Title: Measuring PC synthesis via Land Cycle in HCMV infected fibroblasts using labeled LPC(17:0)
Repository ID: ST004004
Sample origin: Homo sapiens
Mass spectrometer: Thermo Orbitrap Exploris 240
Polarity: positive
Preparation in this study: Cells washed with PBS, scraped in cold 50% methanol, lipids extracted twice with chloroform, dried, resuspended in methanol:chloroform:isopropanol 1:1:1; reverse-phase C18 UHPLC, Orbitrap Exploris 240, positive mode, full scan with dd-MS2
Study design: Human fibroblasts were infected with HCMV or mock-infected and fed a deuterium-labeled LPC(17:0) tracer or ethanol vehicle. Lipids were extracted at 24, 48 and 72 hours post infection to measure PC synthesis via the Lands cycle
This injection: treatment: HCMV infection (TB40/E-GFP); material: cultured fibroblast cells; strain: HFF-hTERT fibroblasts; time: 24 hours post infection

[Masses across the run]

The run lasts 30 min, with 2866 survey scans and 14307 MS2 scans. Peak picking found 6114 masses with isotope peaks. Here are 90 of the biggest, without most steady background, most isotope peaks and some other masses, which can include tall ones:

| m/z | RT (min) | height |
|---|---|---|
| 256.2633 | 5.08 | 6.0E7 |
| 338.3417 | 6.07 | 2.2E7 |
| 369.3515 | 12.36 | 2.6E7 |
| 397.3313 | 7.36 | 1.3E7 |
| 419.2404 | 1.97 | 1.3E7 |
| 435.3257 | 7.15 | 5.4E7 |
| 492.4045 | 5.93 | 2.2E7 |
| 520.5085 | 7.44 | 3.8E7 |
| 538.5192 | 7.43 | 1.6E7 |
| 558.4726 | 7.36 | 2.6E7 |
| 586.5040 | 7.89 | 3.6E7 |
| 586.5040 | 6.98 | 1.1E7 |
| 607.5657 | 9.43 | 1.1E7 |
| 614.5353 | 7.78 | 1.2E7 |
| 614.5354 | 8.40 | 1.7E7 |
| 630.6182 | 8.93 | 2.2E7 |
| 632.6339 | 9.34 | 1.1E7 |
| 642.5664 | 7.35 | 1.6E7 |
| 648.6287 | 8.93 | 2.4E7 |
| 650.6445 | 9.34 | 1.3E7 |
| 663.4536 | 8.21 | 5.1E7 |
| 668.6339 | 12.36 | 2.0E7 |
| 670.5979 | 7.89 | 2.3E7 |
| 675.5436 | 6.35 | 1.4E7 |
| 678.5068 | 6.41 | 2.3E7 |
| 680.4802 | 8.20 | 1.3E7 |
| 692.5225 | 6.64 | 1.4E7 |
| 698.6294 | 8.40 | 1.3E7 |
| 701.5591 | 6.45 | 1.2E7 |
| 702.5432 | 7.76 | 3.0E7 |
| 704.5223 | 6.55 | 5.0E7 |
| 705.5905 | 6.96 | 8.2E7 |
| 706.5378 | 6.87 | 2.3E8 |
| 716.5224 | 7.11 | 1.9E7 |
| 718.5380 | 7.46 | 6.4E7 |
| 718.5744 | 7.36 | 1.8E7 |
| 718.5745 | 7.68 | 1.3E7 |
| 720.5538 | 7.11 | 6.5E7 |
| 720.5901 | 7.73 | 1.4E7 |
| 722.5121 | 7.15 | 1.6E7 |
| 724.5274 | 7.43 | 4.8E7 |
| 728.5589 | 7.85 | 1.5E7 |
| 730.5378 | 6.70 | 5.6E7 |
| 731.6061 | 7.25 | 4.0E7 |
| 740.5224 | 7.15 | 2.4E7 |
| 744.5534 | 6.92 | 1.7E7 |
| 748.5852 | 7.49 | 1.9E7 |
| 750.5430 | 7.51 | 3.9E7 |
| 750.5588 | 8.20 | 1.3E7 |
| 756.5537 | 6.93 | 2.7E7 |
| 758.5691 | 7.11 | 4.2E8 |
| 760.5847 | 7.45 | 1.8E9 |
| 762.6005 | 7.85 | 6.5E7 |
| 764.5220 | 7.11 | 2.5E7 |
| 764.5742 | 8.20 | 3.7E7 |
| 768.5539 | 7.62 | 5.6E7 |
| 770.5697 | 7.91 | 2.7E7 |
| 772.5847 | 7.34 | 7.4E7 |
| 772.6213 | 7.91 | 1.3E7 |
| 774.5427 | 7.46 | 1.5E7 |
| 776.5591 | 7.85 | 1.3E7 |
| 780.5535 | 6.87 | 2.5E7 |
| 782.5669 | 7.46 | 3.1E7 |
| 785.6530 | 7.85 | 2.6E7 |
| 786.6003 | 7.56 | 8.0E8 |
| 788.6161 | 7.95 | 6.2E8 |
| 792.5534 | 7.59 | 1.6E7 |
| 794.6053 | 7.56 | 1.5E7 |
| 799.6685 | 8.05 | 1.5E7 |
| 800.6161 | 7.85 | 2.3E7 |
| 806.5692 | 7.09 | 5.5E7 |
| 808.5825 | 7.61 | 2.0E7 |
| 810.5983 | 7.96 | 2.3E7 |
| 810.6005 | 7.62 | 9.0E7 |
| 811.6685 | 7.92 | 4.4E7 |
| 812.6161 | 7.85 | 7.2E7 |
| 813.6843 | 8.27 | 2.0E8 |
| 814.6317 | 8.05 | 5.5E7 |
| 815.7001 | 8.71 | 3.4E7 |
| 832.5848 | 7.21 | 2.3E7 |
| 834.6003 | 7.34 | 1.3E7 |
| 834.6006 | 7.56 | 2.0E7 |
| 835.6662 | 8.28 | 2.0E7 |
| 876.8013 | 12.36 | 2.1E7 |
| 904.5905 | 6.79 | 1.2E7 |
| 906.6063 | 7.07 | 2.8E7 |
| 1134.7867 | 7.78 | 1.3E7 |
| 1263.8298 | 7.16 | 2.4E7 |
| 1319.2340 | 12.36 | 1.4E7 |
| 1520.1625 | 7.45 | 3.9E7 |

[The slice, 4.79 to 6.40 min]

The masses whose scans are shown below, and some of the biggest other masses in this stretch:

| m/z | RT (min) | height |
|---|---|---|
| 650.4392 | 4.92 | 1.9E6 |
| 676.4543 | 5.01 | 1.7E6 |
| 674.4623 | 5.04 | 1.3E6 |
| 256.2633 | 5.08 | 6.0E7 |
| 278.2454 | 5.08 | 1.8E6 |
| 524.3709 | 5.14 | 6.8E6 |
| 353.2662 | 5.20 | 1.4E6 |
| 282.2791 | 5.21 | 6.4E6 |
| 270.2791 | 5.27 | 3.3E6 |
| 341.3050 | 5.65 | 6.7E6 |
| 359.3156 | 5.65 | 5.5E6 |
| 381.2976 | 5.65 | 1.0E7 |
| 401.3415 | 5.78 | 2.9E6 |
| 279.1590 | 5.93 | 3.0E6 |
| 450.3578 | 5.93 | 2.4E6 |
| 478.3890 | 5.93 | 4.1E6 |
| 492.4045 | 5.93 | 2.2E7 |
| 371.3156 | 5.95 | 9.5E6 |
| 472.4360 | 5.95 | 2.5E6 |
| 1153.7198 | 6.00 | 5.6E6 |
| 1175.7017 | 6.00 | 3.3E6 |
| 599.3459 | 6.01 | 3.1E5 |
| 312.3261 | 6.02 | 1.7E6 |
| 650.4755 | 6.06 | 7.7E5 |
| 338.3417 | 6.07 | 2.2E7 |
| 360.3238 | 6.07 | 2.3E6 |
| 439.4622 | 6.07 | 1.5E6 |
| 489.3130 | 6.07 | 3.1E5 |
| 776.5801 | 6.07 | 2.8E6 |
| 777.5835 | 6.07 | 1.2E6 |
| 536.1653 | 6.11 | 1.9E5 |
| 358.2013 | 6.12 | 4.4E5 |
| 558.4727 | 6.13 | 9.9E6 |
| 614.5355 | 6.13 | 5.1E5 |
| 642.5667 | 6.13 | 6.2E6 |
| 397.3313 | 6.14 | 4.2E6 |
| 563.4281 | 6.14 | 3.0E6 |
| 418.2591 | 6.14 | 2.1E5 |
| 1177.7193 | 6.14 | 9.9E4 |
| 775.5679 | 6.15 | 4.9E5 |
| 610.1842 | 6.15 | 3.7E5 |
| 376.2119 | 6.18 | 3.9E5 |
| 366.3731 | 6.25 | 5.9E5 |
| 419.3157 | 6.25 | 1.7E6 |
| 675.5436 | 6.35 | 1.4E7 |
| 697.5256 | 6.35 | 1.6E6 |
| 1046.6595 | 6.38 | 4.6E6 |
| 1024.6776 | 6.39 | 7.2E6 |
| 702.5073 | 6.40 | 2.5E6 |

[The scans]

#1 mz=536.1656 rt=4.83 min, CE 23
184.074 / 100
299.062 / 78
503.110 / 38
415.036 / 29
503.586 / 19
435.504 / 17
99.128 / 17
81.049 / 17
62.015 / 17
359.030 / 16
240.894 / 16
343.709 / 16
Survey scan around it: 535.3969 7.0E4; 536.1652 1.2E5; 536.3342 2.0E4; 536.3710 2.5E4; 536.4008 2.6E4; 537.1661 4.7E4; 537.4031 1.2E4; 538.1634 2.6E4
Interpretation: Likely siloxane background ion.

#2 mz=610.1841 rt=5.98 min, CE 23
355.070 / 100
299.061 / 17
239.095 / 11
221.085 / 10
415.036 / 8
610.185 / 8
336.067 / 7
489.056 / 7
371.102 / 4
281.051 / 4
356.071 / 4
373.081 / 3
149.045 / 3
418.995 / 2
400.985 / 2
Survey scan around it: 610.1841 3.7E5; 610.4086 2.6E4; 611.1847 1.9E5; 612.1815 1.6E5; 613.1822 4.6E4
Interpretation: Likely siloxane background ion.

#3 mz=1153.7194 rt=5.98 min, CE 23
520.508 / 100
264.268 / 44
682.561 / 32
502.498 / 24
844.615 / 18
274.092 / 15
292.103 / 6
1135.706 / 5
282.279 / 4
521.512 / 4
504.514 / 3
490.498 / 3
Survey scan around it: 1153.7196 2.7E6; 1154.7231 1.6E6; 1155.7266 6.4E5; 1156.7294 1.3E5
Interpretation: Composition C57H105N2O21+; not identified further. Class: Sphingolipids.
Assigned peaks: 844.615: C46H86NO12+; 682.561: C40H76NO7+; 502.498: C34H64NO+; 292.103: C11H18NO8+; 274.092: C11H16NO7+; 264.268: C18H34N+

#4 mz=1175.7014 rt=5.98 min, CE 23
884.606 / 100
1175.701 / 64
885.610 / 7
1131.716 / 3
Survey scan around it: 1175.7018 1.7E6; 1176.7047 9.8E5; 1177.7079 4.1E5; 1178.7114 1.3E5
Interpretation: Tentatively CCCCCCCCCCC=CC(O)C(COC1OC(CO)C(OC2OC(CO)C(O)C(OC3(C(=O)O)CC(O)C(NC(C)=O)C(C(O)C(O)CO)O3)C2O)C(O)C1O)NC(=O)CCCCCCCCCCCCCCCCCC or a related isomer (C57H104N2O21, [M+Na]+). Class: Sphingolipids.

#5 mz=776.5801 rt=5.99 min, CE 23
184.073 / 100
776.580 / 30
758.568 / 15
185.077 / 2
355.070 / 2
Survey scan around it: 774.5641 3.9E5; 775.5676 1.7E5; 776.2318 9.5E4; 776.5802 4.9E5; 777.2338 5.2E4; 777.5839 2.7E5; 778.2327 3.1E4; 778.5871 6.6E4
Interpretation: Tentatively the lipid PC 34:1;O (C42H82NO9P, [M+H]+). This scan alone may not settle the call.
Assigned peaks: 776.580: C42H83NO9P+ (precursor); 758.568: C42H81NO8P+ (loss of H2O); 184.073: C5H15NO4P+

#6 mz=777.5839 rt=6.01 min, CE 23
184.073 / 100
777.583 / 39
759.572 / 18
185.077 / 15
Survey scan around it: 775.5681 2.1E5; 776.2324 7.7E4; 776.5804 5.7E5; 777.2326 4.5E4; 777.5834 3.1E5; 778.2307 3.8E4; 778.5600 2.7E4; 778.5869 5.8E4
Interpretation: Tentatively the lipid PC 34:1;O (C42H82NO9P, [M+H]+). The selected precursor is its M+1 isotope peak.

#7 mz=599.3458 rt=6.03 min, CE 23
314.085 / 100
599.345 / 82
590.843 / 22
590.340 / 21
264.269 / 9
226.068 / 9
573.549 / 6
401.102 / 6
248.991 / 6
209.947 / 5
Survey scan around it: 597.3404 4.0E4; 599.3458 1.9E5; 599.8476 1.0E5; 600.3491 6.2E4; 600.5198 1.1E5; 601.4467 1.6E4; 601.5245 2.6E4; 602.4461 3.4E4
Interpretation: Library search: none. Candidate ion formulas, none certain: C35H48N2NaO5+ 0.34.

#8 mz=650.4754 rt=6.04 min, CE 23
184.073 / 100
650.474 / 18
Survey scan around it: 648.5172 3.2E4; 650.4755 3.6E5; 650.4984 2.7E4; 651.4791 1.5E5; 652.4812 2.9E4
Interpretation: Ion C34H69NO8P+, likely [M+H]+ of C34H68NO8P; structure open. This scan alone may not settle the call.
Assigned peaks: 650.474: C34H69NO8P+ (precursor); 184.073: C5H15NO4P+

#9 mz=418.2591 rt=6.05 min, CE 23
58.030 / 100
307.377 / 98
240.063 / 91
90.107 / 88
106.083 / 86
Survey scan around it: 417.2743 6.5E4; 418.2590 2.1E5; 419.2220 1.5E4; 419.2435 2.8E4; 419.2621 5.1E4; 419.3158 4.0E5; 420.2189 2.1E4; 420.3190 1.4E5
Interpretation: Ion formula probably C24H36NO5+. Much of the strong signal is not assigned to this ion.

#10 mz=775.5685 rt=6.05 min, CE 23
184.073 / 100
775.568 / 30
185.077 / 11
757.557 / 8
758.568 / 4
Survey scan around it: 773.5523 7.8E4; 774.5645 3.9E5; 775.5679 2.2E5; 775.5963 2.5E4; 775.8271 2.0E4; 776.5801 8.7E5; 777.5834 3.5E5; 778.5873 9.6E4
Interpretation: Tentatively the lipid PC 34:2;O (C42H80NO9P, [M+H]+). The selected precursor is its M+1 isotope peak.

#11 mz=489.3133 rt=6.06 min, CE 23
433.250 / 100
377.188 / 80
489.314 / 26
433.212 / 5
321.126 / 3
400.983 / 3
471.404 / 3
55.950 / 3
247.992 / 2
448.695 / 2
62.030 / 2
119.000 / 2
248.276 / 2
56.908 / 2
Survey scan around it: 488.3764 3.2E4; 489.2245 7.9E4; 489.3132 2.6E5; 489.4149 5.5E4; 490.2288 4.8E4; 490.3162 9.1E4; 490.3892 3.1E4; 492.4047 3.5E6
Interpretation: Ion C29H46O4P+, likely [M+H]+ of C29H45O4P; structure open.
Ranked candidates for C29H45O4P [M+H]+: 0.28 bis(2,4-ditert-butylphenyl) methyl phosphate, COP(=O)(Oc1ccc(C(C)(C)C)cc1C(C)(C)C)Oc1ccc(C(C)(C)C)cc1C(C)(C)C; 0.72 not listed
Assigned peaks: 489.314: C29H46O4P+ (precursor); 433.250: C25H38O4P+ (loss of C4H8); 377.188: C21H30O4P+

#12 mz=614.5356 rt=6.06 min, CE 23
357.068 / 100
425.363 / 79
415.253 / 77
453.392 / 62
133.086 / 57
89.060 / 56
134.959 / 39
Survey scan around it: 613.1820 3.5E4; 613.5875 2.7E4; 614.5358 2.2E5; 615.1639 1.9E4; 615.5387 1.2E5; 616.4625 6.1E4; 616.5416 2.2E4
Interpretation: Composition C36H72NO6+; not identified further. Class: Glycerolipids.
Assigned peaks: 453.392: C28H53O4+; 425.363: C26H49O4+

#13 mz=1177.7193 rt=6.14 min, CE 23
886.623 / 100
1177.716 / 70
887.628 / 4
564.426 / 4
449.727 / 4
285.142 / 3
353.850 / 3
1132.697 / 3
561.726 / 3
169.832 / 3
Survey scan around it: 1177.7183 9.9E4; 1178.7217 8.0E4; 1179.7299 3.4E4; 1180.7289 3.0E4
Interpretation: Tentatively GM3 d18:0/16:0, CCCCCCCCCCCCCCCC(=O)NC(COC1OC(CO)C(OC2OC(CO)C(O)C(OC3(C(=O)O)CC(O)C(NC(C)=O)C(C(O)C(O)CO)O3)C2O)C(O)C1O)C(O)CCCCCCCCCCCCCCC or a related isomer (C57H106N2O21, [M+Na]+). Class: Sphingolipids. Another ion of the same compound would help confirm this.

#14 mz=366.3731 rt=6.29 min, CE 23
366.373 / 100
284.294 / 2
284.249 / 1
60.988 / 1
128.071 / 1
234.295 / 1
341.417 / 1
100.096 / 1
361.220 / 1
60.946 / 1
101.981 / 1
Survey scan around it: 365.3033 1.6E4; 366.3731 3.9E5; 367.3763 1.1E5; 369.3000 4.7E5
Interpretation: Ion formula probably C24H48NO+.

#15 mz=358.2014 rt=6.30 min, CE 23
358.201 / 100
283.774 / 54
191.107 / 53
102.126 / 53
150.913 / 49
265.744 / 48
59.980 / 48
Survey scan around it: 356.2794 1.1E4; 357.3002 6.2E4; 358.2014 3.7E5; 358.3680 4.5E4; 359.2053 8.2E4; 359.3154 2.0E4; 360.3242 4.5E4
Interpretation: Ion formula probably C21H28NO4+.

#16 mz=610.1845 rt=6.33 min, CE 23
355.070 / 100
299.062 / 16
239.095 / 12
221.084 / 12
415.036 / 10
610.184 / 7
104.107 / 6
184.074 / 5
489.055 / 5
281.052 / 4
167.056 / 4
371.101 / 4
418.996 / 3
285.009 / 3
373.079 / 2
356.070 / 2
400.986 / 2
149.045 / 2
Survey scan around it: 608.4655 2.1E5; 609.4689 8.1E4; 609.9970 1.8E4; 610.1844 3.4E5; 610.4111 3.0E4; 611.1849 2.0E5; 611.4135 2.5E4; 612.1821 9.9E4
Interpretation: Likely siloxane background ion.

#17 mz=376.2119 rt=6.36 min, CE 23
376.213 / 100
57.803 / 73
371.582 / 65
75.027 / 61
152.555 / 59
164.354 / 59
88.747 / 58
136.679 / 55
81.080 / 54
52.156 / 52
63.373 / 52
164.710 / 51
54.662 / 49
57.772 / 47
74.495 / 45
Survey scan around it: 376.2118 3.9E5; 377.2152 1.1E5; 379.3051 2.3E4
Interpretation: Ion formula probably C21H30NO5+. Another ion of the same compound would help confirm this. Much of the strong signal is not assigned to this ion.

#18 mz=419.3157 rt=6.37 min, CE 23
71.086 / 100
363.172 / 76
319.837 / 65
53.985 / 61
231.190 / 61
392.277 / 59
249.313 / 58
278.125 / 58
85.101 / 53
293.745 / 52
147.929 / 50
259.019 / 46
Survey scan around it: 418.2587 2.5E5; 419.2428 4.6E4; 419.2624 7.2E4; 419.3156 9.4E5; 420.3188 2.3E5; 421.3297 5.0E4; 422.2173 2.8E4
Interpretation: Ion formula probably C26H43O4+. Much of the strong signal is not assigned to this ion.

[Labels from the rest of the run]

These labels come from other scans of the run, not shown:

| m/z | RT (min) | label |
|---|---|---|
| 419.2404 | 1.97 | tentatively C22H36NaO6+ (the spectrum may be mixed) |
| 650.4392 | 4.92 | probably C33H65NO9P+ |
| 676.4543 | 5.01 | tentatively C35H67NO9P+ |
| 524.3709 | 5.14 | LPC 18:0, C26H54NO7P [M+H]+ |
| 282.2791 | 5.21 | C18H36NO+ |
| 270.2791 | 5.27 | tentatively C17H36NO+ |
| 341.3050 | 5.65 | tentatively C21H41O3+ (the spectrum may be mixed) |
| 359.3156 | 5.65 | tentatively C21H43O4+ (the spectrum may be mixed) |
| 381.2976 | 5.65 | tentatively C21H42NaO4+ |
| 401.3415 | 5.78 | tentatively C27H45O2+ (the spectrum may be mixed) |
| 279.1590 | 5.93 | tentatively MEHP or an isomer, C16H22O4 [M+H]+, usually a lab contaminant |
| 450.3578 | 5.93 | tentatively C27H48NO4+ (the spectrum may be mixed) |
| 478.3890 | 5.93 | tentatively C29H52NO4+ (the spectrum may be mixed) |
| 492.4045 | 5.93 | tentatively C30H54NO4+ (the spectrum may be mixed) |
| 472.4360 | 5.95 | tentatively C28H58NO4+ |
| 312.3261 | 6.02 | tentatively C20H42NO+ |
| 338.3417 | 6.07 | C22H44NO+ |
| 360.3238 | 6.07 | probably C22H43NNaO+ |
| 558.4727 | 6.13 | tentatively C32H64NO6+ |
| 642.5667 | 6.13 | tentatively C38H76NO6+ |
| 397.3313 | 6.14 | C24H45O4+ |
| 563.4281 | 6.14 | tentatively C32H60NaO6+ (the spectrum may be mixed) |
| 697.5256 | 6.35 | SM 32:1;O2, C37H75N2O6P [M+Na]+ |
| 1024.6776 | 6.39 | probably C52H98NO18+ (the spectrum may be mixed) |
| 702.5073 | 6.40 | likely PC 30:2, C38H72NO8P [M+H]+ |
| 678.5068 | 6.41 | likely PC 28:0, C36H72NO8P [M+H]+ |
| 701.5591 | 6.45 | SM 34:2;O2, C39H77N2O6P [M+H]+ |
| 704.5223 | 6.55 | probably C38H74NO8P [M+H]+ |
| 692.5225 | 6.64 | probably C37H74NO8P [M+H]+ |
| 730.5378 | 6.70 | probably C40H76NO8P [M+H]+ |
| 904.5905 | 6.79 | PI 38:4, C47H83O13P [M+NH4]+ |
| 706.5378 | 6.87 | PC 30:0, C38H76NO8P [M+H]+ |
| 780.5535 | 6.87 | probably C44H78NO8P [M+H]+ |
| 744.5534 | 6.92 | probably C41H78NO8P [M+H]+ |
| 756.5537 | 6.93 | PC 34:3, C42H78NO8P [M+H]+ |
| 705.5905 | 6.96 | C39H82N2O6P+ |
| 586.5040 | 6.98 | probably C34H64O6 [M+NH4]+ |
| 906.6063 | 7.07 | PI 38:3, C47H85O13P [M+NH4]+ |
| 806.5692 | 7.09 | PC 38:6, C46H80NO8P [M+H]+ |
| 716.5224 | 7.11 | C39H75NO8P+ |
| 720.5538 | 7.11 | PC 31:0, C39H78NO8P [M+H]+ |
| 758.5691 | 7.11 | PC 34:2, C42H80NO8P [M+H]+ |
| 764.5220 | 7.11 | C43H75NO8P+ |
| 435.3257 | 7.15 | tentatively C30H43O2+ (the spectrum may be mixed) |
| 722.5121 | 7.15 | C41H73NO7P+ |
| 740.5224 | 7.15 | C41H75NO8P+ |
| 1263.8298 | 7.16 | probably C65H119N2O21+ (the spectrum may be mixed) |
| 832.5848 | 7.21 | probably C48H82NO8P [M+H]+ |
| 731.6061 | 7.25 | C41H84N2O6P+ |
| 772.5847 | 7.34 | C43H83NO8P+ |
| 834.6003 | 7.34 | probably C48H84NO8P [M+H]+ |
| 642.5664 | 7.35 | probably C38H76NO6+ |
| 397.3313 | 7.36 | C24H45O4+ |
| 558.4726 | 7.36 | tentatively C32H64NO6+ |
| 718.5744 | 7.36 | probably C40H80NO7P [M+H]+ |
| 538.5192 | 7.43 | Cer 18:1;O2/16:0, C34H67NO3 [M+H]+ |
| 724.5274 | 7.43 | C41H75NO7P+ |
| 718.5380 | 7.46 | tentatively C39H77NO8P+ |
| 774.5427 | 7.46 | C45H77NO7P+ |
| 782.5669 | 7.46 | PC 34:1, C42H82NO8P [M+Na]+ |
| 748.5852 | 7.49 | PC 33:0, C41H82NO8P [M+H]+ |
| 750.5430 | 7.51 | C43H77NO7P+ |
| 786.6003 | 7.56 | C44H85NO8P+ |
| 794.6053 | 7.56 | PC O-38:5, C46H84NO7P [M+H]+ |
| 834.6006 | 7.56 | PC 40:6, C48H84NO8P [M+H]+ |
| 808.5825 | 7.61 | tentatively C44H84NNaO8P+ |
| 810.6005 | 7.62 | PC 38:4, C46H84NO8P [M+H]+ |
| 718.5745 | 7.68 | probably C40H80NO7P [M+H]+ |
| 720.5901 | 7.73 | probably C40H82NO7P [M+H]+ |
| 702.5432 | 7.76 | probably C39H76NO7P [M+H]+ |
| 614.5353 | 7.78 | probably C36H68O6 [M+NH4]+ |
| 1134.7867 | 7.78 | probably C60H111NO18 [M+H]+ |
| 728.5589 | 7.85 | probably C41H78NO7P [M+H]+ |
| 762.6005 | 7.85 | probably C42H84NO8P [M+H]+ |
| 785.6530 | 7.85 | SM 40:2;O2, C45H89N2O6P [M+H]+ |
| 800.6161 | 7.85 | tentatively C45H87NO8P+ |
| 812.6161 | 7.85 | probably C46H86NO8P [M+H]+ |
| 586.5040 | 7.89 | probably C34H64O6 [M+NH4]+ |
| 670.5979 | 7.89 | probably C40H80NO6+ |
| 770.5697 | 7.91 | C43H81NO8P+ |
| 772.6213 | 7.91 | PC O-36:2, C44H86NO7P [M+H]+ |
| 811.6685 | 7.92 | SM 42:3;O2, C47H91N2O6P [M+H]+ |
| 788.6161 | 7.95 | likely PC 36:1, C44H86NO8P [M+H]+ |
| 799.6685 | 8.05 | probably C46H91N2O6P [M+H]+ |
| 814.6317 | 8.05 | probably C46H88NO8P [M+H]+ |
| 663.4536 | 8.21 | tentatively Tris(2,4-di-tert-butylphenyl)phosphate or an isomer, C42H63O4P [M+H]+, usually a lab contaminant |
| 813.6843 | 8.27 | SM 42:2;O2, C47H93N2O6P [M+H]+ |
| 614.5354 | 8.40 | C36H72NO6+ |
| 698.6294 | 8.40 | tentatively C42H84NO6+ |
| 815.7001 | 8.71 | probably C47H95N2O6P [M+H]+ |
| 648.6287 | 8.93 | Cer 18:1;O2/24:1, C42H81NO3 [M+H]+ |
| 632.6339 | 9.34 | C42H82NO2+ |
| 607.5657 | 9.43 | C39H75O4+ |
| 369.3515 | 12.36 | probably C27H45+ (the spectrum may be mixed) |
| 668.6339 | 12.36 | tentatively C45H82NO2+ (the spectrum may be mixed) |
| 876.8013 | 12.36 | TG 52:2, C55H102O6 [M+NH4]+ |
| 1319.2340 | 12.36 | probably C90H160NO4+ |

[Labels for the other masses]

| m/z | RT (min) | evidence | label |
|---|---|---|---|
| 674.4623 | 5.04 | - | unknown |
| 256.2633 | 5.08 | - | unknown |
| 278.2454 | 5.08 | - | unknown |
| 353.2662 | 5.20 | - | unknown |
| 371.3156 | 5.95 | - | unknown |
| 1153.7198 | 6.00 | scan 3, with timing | probably [M+H]+ of the molecule that gives 1175.7017 (C57H104N2O21) |
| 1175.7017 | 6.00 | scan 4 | tentatively CCCCCCCCCCC=CC(O)C(COC1OC(CO)C(OC2OC(CO)C(O)C(OC3(C(=O)O)CC(O)C(NC(C)=O)C(C(O)C(O)CO)O3)C2O)C(O)C1O)NC(=O)CCCCCCCCCCCCCCCCCC or an isomer, C57H104N2O21 [M+Na]+ |
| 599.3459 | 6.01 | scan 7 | unknown |
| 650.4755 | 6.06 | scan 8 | probably C34H68NO8P [M+H]+ |
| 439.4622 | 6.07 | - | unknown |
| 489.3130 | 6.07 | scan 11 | probably C29H45O4P [M+H]+ |
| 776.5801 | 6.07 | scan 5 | tentatively PC 34:1;O, C42H82NO9P [M+H]+ |
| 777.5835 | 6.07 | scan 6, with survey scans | probably an isotope peak of 776.5801 |
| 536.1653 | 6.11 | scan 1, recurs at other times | probably a siloxane background ion (perhaps background, or a peak's tail) |
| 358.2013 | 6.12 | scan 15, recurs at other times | tentatively C21H28NO4+ (perhaps background, or a peak's tail) |
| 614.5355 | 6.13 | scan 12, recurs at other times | C36H72NO6+ (perhaps background, or a peak's tail) |
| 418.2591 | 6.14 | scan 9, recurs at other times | tentatively C24H36NO5+ (the spectrum may be mixed) (perhaps background, or a peak's tail) |
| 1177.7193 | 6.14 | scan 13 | tentatively GM3 d18:0/16:0 or an isomer, C57H106N2O21 [M+Na]+ |
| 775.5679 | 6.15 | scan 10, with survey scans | probably an isotope peak of 774.5645 |
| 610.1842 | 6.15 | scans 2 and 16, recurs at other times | probably a siloxane background ion (perhaps background, or a peak's tail) |
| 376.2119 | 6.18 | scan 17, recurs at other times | tentatively C21H30NO5+ (the spectrum may be mixed) (perhaps background, or a peak's tail) |
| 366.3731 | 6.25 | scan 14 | tentatively C24H48NO+ |
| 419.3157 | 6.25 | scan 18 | tentatively C26H43O4+ (the spectrum may be mixed) |
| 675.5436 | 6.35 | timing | probably [M+H]+ of the molecule that gives 697.5256 (SM 32:1;O2) |
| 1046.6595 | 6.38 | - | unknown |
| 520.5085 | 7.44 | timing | probably [M+H-H2O]+ of the molecule that gives 538.5192 (Cer 18:1;O2/16:0) |
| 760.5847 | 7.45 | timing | probably [M+H]+ of the molecule that gives 782.5669 (PC 34:1) |
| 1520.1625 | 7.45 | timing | probably [2M+H]+ of the molecule that gives 782.5669 (PC 34:1) |
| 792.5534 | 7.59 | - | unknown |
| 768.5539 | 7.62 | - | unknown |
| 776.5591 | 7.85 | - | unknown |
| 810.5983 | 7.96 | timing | probably [M+Na]+ of the molecule that gives 788.6161 (likely PC 36:1) |
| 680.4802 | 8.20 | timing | probably [M+NH4]+ of the molecule that gives 663.4536 (tentatively Tris(2,4-di-tert-butylphenyl)phosphate or an isomer), usually a lab contaminant |
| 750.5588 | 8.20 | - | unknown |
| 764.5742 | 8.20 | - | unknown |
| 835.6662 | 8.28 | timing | probably [M+Na]+ of the molecule that gives 813.6843 (SM 42:2;O2) |
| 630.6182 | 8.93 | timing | probably [M+H-H2O]+ of the molecule that gives 648.6287 (Cer 18:1;O2/24:1) |
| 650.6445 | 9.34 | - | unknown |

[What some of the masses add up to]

- At 6.00 min, 2 masses probably come from one molecule, tentatively CCCCCCCCCCC=CC(O)C(COC1OC(CO)C(OC2OC(CO)C(O)C(OC3(C(=O)O)CC(O)C(NC(C)=O)C(C(O)C(O)CO)O3)C2O)C(O)C1O)NC(=O)CCCCCCCCCCCCCCCCCC or an isomer (C57H104N2O21): 1175.7017 [M+Na]+ and 1153.7198 [M+H]+.
- At 6.35 min, 2 masses probably come from one molecule, SM 32:1;O2 (C37H75N2O6P): 697.5256 [M+Na]+ and 675.5436 [M+H]+.
- At 7.43 min, 2 masses probably come from one molecule, Cer 18:1;O2/16:0 (C34H67NO3): 538.5192 [M+H]+ and 520.5085 [M+H-H2O]+.
- At 7.46 min, 3 masses probably come from one molecule, PC 34:1 (C42H82NO8P): 782.5669 [M+Na]+, 760.5847 [M+H]+ and 1520.1625 [2M+H]+.
- At 7.95 min, 2 masses probably come from one molecule, likely PC 36:1 (C44H86NO8P): 788.6161 [M+H]+ and 810.5983 [M+Na]+.
- At 8.21 min, 2 masses probably come from one molecule, tentatively Tris(2,4-di-tert-butylphenyl)phosphate or an isomer (C42H63O4P), usually a lab contaminant: 663.4536 [M+H]+ and 680.4802 [M+NH4]+.
- At 8.27 min, 2 masses probably come from one molecule, SM 42:2;O2 (C47H93N2O6P): 813.6843 [M+H]+ and 835.6662 [M+Na]+.
- At 8.93 min, 2 masses probably come from one molecule, Cer 18:1;O2/24:1 (C42H81NO3): 648.6287 [M+H]+ and 630.6182 [M+H-H2O]+.